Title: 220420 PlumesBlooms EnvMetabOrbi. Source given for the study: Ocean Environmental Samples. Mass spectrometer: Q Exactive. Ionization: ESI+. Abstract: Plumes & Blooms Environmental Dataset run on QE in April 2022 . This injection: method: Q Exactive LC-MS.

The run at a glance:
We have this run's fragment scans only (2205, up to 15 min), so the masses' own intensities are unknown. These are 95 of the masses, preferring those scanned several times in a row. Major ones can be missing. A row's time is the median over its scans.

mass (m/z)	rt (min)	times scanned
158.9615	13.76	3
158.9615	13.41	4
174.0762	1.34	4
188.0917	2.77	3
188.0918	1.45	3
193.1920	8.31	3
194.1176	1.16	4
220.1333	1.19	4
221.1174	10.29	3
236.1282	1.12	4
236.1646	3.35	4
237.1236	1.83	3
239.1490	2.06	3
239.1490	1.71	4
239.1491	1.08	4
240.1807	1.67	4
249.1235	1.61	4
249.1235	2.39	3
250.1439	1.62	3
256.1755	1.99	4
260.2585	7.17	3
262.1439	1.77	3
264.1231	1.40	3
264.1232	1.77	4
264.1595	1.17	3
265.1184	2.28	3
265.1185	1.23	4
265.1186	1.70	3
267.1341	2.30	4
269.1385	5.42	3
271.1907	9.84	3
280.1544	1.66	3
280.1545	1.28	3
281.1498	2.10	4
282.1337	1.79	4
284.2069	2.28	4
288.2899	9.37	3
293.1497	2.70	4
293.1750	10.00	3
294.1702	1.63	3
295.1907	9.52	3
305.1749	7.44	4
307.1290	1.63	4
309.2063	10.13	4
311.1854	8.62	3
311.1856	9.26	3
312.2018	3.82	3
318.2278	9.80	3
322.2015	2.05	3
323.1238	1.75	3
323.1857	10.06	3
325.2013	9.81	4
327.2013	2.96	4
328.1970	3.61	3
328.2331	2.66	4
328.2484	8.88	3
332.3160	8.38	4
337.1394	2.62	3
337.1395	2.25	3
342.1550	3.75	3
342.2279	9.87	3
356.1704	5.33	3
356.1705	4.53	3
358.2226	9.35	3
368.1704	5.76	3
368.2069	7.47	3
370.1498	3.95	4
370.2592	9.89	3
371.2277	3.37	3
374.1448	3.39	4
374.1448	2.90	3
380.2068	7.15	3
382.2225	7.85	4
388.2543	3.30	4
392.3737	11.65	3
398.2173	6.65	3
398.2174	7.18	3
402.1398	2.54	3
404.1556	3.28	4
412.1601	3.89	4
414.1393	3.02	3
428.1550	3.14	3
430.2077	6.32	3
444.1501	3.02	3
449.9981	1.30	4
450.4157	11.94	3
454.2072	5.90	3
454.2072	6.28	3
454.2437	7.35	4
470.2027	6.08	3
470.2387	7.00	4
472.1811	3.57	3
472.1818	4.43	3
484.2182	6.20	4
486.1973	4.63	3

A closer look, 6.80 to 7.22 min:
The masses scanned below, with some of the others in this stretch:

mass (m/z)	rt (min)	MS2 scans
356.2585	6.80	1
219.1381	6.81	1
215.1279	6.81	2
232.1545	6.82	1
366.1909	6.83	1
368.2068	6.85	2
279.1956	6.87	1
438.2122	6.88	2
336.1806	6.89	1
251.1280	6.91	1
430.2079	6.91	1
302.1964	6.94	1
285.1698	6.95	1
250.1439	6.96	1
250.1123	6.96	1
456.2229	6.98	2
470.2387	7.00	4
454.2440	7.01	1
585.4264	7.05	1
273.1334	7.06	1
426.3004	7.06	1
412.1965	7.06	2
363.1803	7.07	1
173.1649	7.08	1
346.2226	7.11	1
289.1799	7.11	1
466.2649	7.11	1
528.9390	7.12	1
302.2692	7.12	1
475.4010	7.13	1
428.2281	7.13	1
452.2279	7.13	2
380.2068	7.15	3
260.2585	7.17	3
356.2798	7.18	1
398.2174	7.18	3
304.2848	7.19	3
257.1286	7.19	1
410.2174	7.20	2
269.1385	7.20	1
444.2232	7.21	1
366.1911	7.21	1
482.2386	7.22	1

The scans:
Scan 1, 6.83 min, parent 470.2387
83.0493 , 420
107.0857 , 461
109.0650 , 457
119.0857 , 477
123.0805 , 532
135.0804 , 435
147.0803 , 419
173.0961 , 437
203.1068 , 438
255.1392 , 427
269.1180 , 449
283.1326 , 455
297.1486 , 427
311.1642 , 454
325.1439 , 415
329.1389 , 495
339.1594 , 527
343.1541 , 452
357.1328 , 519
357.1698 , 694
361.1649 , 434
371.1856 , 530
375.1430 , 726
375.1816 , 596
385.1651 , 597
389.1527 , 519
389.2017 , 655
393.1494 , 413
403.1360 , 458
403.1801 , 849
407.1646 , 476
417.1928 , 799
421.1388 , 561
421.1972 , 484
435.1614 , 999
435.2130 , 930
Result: Likely formula C23H32O9 ([M+NH4]+, ion C23H36NO9+). (p = 0.94).
Peaks: 385.1651: C22H25O6+ | 375.1816: C21H27O6+ | 371.1856: C22H27O5+ | 361.1649: C20H25O6+ | 357.1698: C21H25O5+ | 357.1328: C20H21O6+ | 343.1541: C20H23O5+ | 339.1594: C21H23O4+ | 325.1439: C20H21O4+ | 311.1642: C20H23O3+ | 255.1392: C17H19O2+ | 203.1068: C13H15O2+ | 173.0961: C12H13O+ | 147.0803: C10H11O+ | 135.0804: C9H11O+ | 123.0805: C8H11O+ | 119.0857: C9H11+ | 109.0650: C7H9O+ | 107.0857: C8H11+ | 83.0493: C5H7O+

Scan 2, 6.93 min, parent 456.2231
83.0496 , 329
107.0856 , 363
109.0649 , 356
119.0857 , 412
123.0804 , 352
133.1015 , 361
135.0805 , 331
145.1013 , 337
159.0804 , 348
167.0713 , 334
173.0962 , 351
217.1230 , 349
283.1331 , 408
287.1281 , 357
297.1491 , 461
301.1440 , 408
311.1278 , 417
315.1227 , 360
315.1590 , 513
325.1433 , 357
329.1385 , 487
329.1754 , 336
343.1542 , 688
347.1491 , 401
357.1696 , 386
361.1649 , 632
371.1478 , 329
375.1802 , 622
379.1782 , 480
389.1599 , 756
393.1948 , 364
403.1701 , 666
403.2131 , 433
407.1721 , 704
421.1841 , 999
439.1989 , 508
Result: Likely formula C22H30O9 ([M+NH4]+, ion C22H34NO9+). (p = 0.95).
Peaks: 389.1599: C21H25O7+ | 375.1802: C21H27O6+ | 361.1649: C20H25O6+ | 357.1696: C21H25O5+ | 347.1491: C19H23O6+ | 343.1542: C20H23O5+ | 329.1754: C20H25O4+ | 329.1385: C19H21O5+ | 325.1433: C20H21O4+ | 315.1590: C19H23O4+ | 311.1278: C19H19O4+ | 297.1491: C19H21O3+ | 217.1230: C14H17O2+ | 173.0962: C12H13O+ | 167.0713: C9H11O3+ | 159.0804: C11H11O+ | 145.1013: C11H13+ | 135.0805: C9H11O+ | 133.1015: C10H13+ | 123.0804: C8H11O+ | 119.0857: C9H11+ | 109.0649: C7H9O+ | 107.0856: C8H11+ | 83.0496: C5H7O+

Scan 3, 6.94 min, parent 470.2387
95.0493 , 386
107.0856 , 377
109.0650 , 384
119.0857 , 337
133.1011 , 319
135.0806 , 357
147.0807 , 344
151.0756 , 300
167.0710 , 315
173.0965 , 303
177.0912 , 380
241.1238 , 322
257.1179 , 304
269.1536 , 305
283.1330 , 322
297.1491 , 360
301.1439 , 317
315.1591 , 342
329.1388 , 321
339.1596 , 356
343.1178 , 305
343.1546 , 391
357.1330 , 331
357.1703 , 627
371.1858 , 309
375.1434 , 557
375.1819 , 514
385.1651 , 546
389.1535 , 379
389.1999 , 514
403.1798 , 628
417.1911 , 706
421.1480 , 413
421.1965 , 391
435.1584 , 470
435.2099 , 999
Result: Likely formula C23H32O9 ([M+NH4]+, ion C23H36NO9+). (p = 0.91).
Peaks: 417.1911: C23H29O7+ (loss of 2 H2O + NH3) | 385.1651: C22H25O6+ | 375.1434: C20H23O7+ | 371.1858: C22H27O5+ | 357.1703: C21H25O5+ | 357.1330: C20H21O6+ | 343.1546: C20H23O5+ | 339.1596: C21H23O4+ | 257.1179: C16H17O3+ | 177.0912: C11H13O2+ | 173.0965: C12H13O+ | 167.0710: C9H11O3+ | 151.0756: C9H11O2+ | 147.0807: C10H11O+ | 135.0806: C9H11O+ | 133.1011: C10H13+ | 119.0857: C9H11+ | 109.0650: C7H9O+ | 107.0856: C8H11+ | 95.0493: C6H7O+

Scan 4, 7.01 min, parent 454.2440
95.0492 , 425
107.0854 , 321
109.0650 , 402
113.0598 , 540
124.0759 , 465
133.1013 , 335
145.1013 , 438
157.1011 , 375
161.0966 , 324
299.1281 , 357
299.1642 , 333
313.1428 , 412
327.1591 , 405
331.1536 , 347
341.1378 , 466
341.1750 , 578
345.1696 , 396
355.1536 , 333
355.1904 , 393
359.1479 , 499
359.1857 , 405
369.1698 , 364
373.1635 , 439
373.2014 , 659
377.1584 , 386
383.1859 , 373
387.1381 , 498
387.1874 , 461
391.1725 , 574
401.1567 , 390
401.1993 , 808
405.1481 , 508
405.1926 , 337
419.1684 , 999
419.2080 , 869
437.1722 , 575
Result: Composition C23H36NO8+; not identified further. (p = 1.00).
Peaks: 419.2080: C23H31O7+ (loss of H2O + NH3) | 383.1859: C23H27O5+ | 373.2014: C22H29O5+ | 369.1698: C22H25O5+ | 359.1857: C21H27O5+ | 355.1904: C22H27O4+ | 355.1536: C21H23O5+ | 345.1696: C20H25O5+ | 341.1750: C21H25O4+ | 341.1378: C20H21O5+ | 327.1591: C20H23O4+ | 161.0966: C11H13O+ | 157.1011: C12H13+ | 145.1013: C11H13+ | 133.1013: C10H13+ | 113.0598: C6H9O2+ | 109.0650: C7H9O+ | 107.0854: C8H11+ | 95.0492: C6H7O+

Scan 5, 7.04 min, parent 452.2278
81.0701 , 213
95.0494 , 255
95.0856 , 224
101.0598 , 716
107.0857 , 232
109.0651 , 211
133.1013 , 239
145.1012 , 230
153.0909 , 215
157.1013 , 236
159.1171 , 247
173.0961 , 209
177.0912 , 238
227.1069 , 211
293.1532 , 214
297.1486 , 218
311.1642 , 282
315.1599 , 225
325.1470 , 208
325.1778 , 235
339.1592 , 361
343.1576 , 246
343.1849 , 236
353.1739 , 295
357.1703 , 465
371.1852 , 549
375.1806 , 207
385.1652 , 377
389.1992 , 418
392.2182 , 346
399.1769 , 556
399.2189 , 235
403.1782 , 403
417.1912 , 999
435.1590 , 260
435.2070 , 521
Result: Likely formula C23H30O8 ([M+NH4]+, ion C23H34NO8+). (p = 0.93).
Peaks: 417.1912: C23H29O7+ (loss of H2O + NH3) | 385.1652: C22H25O6+ | 375.1806: C21H27O6+ (loss of C2H7NO2) | 371.1852: C22H27O5+ | 357.1703: C21H25O5+ | 339.1592: C21H23O4+ | 315.1599: C19H23O4+ | 311.1642: C20H23O3+ | 293.1532: C20H21O2+ | 227.1069: C15H15O2+ | 177.0912: C11H13O2+ | 173.0961: C12H13O+ | 159.1171: C12H15+ | 157.1013: C12H13+ | 153.0909: C9H13O2+ | 145.1012: C11H13+ | 133.1013: C10H13+ | 109.0651: C7H9O+ | 107.0857: C8H11+ | 101.0598: C5H9O2+ | 95.0856: C7H11+ | 95.0494: C6H7O+ | 81.0701: C6H9+

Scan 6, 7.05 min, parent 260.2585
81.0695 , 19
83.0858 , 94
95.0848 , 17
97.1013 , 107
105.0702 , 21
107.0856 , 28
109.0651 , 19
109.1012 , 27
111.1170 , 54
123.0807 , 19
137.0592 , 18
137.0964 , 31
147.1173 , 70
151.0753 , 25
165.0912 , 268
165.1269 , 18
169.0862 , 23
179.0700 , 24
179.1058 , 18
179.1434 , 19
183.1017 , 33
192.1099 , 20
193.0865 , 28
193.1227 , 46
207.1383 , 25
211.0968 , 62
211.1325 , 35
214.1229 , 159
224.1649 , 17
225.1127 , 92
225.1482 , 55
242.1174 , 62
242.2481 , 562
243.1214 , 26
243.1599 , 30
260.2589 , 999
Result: Likely formula C15H33NO2 ([M+H]+, ion C15H34NO2+). (p = 0.92).
Peaks: 260.2589: C15H34NO2+ precursor | 242.2481: C15H32NO+ (loss of H2O) | 111.1170: C8H15+ | 109.1012: C8H13+ | 107.0856: C8H11+ | 97.1013: C7H13+ | 83.0858: C6H11+

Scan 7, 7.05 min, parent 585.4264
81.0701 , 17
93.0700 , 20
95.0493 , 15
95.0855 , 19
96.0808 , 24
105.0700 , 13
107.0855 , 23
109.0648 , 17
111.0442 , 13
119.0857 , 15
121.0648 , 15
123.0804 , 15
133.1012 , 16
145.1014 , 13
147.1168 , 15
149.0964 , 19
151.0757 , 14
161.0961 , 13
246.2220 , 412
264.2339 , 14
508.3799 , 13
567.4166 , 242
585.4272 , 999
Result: Composition C35H57N2O5+; not identified further. (p = 0.99).
Peaks: 585.4272: C35H57N2O5+ precursor | 567.4166: C35H55N2O4+ (loss of H2O) | 246.2220: C17H28N+ | 149.0964: C10H13O+ | 109.0648: C7H9O+ | 107.0855: C8H11+ | 96.0808: C6H10N+ | 95.0855: C7H11+ | 93.0700: C7H9+ | 81.0701: C6H9+

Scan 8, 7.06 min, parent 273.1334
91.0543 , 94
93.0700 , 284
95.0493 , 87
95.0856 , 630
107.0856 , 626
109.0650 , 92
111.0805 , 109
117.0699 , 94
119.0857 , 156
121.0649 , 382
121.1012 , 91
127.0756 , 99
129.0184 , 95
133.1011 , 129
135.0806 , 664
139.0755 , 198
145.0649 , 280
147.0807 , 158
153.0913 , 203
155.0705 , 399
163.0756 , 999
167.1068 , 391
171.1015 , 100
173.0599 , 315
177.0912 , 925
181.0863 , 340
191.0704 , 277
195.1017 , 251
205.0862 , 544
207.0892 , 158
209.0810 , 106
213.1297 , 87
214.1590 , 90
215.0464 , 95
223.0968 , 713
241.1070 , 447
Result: Likely formula C13H20O6 ([M+H]+, ion C13H21O6+). (p = 0.98).
Peaks: 241.1070: C12H17O5+ (loss of CH4O) | 223.0968: C12H15O4+ | 209.0810: C11H13O4+ | 205.0862: C12H13O3+ | 195.1017: C11H15O3+ (loss of C2H6O3) | 191.0704: C11H11O3+ | 181.0863: C10H13O3+ (loss of C3H8O3) | 177.0912: C11H13O2+ | 173.0599: C11H9O2+ | 171.1015: C9H15O3+ | 167.1068: C10H15O2+ | 163.0756: C10H11O2+ | 155.0705: C8H11O3+ | 153.0913: C9H13O2+ | 147.0807: C10H11O+ | 145.0649: C10H9O+ | 139.0755: C8H11O2+ | 135.0806: C9H11O+ | 133.1011: C10H13+ | 129.0184: C5H5O4+ | 127.0756: C7H11O2+ | 121.1012: C9H13+ | 121.0649: C8H9O+ | 119.0857: C9H11+ | 117.0699: C9H9+ | 111.0805: C7H11O+ | 109.0650: C7H9O+ | 107.0856: C8H11+ | 95.0856: C7H11+ | 95.0493: C6H7O+ | 93.0700: C7H9+ | 91.0543: C7H7+

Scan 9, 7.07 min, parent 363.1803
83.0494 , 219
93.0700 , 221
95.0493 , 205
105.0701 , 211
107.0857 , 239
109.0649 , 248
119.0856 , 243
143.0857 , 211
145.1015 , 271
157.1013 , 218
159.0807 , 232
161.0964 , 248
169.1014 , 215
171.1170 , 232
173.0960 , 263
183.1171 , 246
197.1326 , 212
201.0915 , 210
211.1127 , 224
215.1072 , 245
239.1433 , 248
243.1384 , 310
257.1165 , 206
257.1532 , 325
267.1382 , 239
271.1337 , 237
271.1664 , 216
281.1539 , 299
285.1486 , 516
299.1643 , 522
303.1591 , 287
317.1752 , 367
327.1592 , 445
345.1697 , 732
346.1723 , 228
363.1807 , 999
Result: Composition C20H27O6+; not identified further. (p = 1.00).
Peaks: 363.1807: C20H27O6+ precursor | 345.1697: C20H25O5+ (loss of H2O) | 327.1592: C20H23O4+ (loss of 2 H2O) | 317.1752: C19H25O4+ (loss of CH2O2) | 303.1591: C18H23O4+ (loss of C2H4O2) | 299.1643: C19H23O3+ (loss of CH2O2 + H2O) | 285.1486: C18H21O3+ (loss of C2H6O3) | 281.1539: C19H21O2+ | 271.1337: C17H19O3+ (loss of C3H8O3) | 267.1382: C18H19O2+ | 257.1532: C17H21O2+ | 243.1384: C16H19O2+ | 239.1433: C17H19O+ | 215.1072: C14H15O2+ | 211.1127: C15H15O+ | 201.0915: C13H13O2+ | 197.1326: C15H17+ | 183.1171: C14H15+ | 173.0960: C12H13O+ | 171.1170: C13H15+ | 169.1014: C13H13+ | 161.0964: C11H13O+ | 159.0807: C11H11O+ | 157.1013: C12H13+ | 145.1015: C11H13+ | 143.0857: C11H11+ | 119.0856: C9H11+ | 109.0649: C7H9O+ | 107.0857: C8H11+ | 105.0701: C8H9+ | 95.0493: C6H7O+ | 93.0700: C7H9+ | 83.0494: C5H7O+

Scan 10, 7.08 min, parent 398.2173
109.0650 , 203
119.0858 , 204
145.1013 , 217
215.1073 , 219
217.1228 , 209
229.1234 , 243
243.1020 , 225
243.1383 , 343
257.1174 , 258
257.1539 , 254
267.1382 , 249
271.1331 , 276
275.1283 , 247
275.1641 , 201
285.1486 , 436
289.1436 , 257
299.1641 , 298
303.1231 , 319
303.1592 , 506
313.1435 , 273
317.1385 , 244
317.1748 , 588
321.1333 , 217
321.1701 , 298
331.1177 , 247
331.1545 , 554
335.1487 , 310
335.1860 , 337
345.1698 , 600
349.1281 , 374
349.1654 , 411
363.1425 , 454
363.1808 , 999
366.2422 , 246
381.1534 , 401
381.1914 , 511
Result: Likely formula C20H28O7 ([M+NH4]+, ion C20H32NO7+). (p = 0.97).
Peaks: 381.1914: C20H29O7+ (loss of NH3) | 363.1808: C20H27O6+ (loss of H2O + NH3) | 349.1654: C19H25O6+ | 345.1698: C20H25O5+ (loss of 2 H2O + NH3) | 335.1860: C19H27O5+ (loss of CH5NO2) | 335.1487: C18H23O6+ | 331.1545: C19H23O5+ | 321.1701: C18H25O5+ (loss of C2H7NO2) | 321.1333: C17H21O6+ | 317.1748: C19H25O4+ | 317.1385: C18H21O5+ | 313.1435: C19H21O4+ | 303.1592: C18H23O4+ | 303.1231: C17H19O5+ | 299.1641: C19H23O3+ | 289.1436: C17H21O4+ | 285.1486: C18H21O3+ | 275.1641: C17H23O3+ | 271.1331: C17H19O3+ | 267.1382: C18H19O2+ | 257.1539: C17H21O2+ | 217.1228: C14H17O2+ | 215.1073: C14H15O2+ | 145.1013: C11H13+ | 119.0858: C9H11+ | 109.0650: C7H9O+

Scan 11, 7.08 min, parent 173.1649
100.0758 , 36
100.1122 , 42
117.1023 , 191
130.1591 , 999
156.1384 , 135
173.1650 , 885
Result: Likely formula C9H20N2O ([M+H]+, ion C9H21N2O+). (p = 0.99).
Peaks: 173.1650: C9H21N2O+ precursor | 156.1384: C9H18NO+ (loss of NH3) | 130.1591: C8H20N+ (loss of HNCO) | 117.1023: C5H13N2O+ (loss of C4H8) | 100.1122: C6H14N+ (loss of C3H7NO)
Ranked candidates for C9H20N2O [M+H]+: 1,1-dibutylurea, CCCCN(CCCC)C(N)=O 46% | other 54%

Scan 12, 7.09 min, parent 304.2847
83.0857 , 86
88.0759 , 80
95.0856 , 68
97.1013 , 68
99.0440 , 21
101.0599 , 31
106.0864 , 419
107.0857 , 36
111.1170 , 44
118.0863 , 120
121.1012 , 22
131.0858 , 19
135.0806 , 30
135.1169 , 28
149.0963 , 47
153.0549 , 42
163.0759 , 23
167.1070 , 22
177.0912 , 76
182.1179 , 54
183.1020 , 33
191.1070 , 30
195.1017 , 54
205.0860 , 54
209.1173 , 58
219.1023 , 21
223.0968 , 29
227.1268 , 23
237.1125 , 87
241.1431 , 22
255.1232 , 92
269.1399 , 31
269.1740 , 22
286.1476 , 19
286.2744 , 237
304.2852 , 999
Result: Likely formula C17H37NO3 ([M+H]+, ion C17H38NO3+). This scan alone may not settle the call. (p = 0.79).
Peaks: 304.2852: C17H38NO3+ precursor | 286.2744: C17H36NO2+ (loss of H2O) | 135.1169: C10H15+ | 121.1012: C9H13+ | 118.0863: C5H12NO2+ | 111.1170: C8H15+ | 107.0857: C8H11+ | 106.0864: C4H12NO2+ | 101.0599: C5H9O2+ | 99.0440: C5H7O2+ | 97.1013: C7H13+ | 95.0856: C7H11+ | 88.0759: C4H10NO+ | 83.0857: C6H11+

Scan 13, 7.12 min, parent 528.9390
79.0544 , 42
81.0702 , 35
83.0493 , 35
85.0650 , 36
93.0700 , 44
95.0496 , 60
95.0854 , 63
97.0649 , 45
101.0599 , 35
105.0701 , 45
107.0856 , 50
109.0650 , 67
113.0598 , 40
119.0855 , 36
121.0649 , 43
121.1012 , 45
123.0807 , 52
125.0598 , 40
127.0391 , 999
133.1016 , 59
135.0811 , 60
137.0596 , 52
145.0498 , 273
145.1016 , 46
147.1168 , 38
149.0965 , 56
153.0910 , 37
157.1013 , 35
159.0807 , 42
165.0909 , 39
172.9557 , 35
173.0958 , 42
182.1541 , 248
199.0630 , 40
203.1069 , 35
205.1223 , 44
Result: Small ions: 149.0965 C10H13O+, 145.0498 C6H9O4+, 133.1016 C10H13+, 127.0391 C6H7O3+, 123.0807 C8H11O+, 109.0650 C7H9O+, 107.0856 C8H11+, 95.0854 C7H11+, 95.0496 C6H7O+. No confident formula. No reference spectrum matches.

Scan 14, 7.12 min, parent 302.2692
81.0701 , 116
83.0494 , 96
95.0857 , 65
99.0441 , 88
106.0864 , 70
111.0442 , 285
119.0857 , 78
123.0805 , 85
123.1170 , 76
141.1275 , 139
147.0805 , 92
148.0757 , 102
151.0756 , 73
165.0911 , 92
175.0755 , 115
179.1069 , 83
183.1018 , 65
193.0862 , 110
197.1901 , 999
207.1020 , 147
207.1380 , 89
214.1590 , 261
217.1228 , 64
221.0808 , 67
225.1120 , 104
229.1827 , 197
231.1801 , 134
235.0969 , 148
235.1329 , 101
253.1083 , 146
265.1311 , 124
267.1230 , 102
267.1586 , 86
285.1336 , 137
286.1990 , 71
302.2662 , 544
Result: Best ion formula, uncertain: C17H36NO3+.

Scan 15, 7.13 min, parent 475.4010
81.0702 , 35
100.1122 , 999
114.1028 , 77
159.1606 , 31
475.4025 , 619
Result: Small ions: 114.1028 C5H12N3+, 100.1122 C6H14N+. Candidate ion formulas, none certain: C28H51N4O2+, score 0.46. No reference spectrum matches.

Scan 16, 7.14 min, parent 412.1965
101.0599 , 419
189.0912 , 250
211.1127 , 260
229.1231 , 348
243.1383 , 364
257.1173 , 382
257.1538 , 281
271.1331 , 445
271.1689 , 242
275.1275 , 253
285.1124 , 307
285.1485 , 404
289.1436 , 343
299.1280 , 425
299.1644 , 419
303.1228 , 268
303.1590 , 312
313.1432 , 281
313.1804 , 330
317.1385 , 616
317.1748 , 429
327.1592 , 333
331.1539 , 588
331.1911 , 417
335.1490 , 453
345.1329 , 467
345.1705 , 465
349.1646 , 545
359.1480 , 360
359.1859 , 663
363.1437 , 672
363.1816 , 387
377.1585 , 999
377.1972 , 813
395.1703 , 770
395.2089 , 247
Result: Likely formula C20H26O8 ([M+NH4]+, ion C20H30NO8+). (p = 0.99).
Peaks: 395.1703: C20H27O8+ (loss of NH3) | 363.1437: C19H23O7+ | 349.1646: C19H25O6+ (loss of CH5NO2) | 345.1329: C19H21O6+ | 335.1490: C18H23O6+ (loss of C2H7NO2) | 331.1539: C19H23O5+ | 317.1748: C19H25O4+ (loss of CH5NO4) | 317.1385: C18H21O5+ | 313.1432: C19H21O4+ | 303.1590: C18H23O4+ | 303.1228: C17H19O5+ | 299.1644: C19H23O3+ | 299.1280: C18H19O4+ | 289.1436: C17H21O4+ | 285.1485: C18H21O3+ | 285.1124: C17H17O4+ | 275.1275: C16H19O4+ | 271.1689: C18H23O2+ | 271.1331: C17H19O3+ | 257.1538: C17H21O2+ | 243.1383: C16H19O2+ | 229.1231: C15H17O2+ | 211.1127: C15H15O+ | 189.0912: C12H13O2+ | 101.0599: C5H9O2+

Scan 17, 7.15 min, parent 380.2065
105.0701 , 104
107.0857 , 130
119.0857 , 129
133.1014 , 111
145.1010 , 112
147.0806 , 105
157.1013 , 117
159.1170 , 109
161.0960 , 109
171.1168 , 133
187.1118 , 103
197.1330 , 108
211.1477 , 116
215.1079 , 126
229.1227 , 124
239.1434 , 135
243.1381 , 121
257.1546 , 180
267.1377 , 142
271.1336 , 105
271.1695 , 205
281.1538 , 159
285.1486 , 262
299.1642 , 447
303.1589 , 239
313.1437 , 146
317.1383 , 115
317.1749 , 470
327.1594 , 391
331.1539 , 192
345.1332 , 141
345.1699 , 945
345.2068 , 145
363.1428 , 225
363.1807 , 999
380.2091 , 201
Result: Likely formula C20H26O6 ([M+NH4]+, ion C20H30NO6+). (p = 0.98).
Peaks: 380.2091: C20H30NO6+ precursor | 363.1807: C20H27O6+ (loss of NH3) | 345.1699: C20H25O5+ (loss of H2O + NH3) | 331.1539: C19H23O5+ | 327.1594: C20H23O4+ (loss of 2 H2O + NH3) | 317.1749: C19H25O4+ (loss of CH5NO2) | 317.1383: C18H21O5+ | 313.1437: C19H21O4+ | 303.1589: C18H23O4+ (loss of C2H7NO2) | 299.1642: C19H23O3+ | 285.1486: C18H21O3+ | 281.1538: C19H21O2+ | 271.1695: C18H23O2+ | 271.1336: C17H19O3+ | 267.1377: C18H19O2+ | 257.1546: C17H21O2+ | 243.1381: C16H19O2+ | 239.1434: C17H19O+ | 229.1227: C15H17O2+ | 215.1079: C14H15O2+ | 211.1477: C16H19+ | 197.1330: C15H17+ | 187.1118: C13H15O+ | 171.1168: C13H15+ | 161.0960: C11H13O+ | 159.1170: C12H15+ | 157.1013: C12H13+ | 147.0806: C10H11O+ | 145.1010: C11H13+ | 133.1014: C10H13+ | 119.0857: C9H11+ | 107.0857: C8H11+ | 105.0701: C8H9+

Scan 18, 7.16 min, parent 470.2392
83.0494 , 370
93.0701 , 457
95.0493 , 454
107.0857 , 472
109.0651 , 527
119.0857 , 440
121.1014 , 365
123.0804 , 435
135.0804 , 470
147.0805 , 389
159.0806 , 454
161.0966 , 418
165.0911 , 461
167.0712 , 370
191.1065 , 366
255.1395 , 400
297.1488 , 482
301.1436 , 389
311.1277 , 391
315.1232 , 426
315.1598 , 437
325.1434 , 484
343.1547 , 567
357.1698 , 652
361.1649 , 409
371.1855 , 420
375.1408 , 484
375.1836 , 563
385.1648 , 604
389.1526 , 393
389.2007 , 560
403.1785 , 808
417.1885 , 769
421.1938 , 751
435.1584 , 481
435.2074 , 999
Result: Composition C23H36NO9+; not identified further. (p = 1.00).
Peaks: 385.1648: C22H25O6+ | 371.1855: C22H27O5+ | 361.1649: C20H25O6+ | 357.1698: C21H25O5+ | 343.1547: C20H23O5+ | 325.1434: C20H21O4+ | 191.1065: C12H15O2+ | 167.0712: C9H11O3+ | 165.0911: C10H13O2+ | 161.0966: C11H13O+ | 159.0806: C11H11O+ | 147.0805: C10H11O+ | 135.0804: C9H11O+ | 123.0804: C8H11O+ | 121.1014: C9H13+ | 119.0857: C9H11+ | 109.0651: C7H9O+ | 107.0857: C8H11+ | 95.0493: C6H7O+ | 93.0701: C7H9+ | 83.0494: C5H7O+

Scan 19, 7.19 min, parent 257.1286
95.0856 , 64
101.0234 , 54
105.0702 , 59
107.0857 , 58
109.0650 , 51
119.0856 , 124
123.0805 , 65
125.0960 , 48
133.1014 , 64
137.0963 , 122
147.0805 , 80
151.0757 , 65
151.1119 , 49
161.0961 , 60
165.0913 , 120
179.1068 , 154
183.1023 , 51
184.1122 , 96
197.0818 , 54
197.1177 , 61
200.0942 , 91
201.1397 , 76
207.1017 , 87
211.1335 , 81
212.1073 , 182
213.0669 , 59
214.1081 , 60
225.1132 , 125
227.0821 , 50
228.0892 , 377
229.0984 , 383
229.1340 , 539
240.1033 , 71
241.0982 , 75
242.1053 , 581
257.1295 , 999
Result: Composition C15H17N2O2+; not identified further. (p = 1.00).
Peaks: 257.1295: C15H17N2O2+ precursor | 242.1053: C14H14N2O2+• | 241.0982: C14H13N2O2+ (loss of CH4) | 229.1340: C14H17N2O+ (loss of CO) | 229.0984: C13H13N2O2+ (loss of C2H4) | 228.0892: C13H12N2O2+• | 227.0821: C13H11N2O2+ (loss of C2H6) | 213.0669: C12H9N2O2+ (loss of C3H8) | 212.1073: C14H14NO+ (loss of CH3NO) | 201.1397: C13H17N2+ (loss of C2O2) | 200.0942: C12H12N2O+• | 184.1122: C13H14N+ (loss of C2H3NO2) | 179.1068: C11H15O2+ (loss of C4H2N2) | 165.0913: C10H13O2+ (loss of C5H4N2) | 161.0961: C11H13O+ (loss of C4H4N2O) | 151.0757: C9H11O2+ | 147.0805: C10H11O+ | 137.0963: C9H13O+ | 133.1014: C10H13+ | 125.0960: C8H13O+ | 123.0805: C8H11O+ | 119.0856: C9H11+ | 109.0650: C7H9O+ | 107.0857: C8H11+ | 105.0702: C8H9+ | 95.0856: C7H11+

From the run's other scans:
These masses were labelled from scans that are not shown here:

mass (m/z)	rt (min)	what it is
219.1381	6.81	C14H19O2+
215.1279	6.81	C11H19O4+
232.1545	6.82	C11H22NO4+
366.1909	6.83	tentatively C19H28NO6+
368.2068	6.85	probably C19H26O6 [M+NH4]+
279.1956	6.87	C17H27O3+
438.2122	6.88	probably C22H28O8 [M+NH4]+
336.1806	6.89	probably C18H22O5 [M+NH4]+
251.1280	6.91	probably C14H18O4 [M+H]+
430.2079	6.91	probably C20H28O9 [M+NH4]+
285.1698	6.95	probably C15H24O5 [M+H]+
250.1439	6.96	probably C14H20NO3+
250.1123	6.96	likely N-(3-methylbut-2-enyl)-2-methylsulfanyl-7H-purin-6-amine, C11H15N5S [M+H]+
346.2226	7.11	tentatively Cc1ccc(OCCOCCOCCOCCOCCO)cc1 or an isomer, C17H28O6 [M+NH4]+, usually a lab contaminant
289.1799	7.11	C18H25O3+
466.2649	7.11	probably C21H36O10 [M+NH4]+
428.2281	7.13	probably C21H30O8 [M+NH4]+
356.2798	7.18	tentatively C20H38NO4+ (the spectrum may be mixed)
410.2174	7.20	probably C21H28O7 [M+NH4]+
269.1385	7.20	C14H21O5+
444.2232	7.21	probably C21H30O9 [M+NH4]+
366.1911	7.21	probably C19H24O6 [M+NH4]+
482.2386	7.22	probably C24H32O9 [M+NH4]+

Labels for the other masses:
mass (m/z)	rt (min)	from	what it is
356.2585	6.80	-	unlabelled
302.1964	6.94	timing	probably [M+NH4]+ of the molecule that gives 285.1698 (C15H24O5)
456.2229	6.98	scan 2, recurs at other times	probably C22H30O9 [M+NH4]+ (perhaps background, or a peak's tail)
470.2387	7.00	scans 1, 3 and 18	probably C23H32O9 [M+NH4]+
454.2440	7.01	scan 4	C23H36NO8+
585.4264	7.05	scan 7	C35H57N2O5+
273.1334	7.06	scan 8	probably C13H20O6 [M+H]+
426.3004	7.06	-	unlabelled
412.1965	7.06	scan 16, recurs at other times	probably C20H26O8 [M+NH4]+ (perhaps background, or a peak's tail)
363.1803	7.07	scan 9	C20H27O6+
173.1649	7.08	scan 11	probably C9H20N2O [M+H]+
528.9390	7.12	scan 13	unlabelled
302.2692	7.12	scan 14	tentatively C17H36NO3+
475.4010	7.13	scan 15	unlabelled
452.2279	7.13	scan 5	probably C23H30O8 [M+NH4]+
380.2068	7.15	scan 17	probably C20H26O6 [M+NH4]+
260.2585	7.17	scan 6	probably C15H33NO2 [M+H]+
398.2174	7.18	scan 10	probably C20H28O7 [M+NH4]+
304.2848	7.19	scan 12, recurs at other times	probably C17H37NO3 [M+H]+ (perhaps background, or a peak's tail)
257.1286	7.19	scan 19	C15H17N2O2+

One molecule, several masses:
- At 6.95 min, 2 masses probably come from one molecule, C15H24O5: 285.1698 [M+H]+ and 302.1964 [M+NH4]+.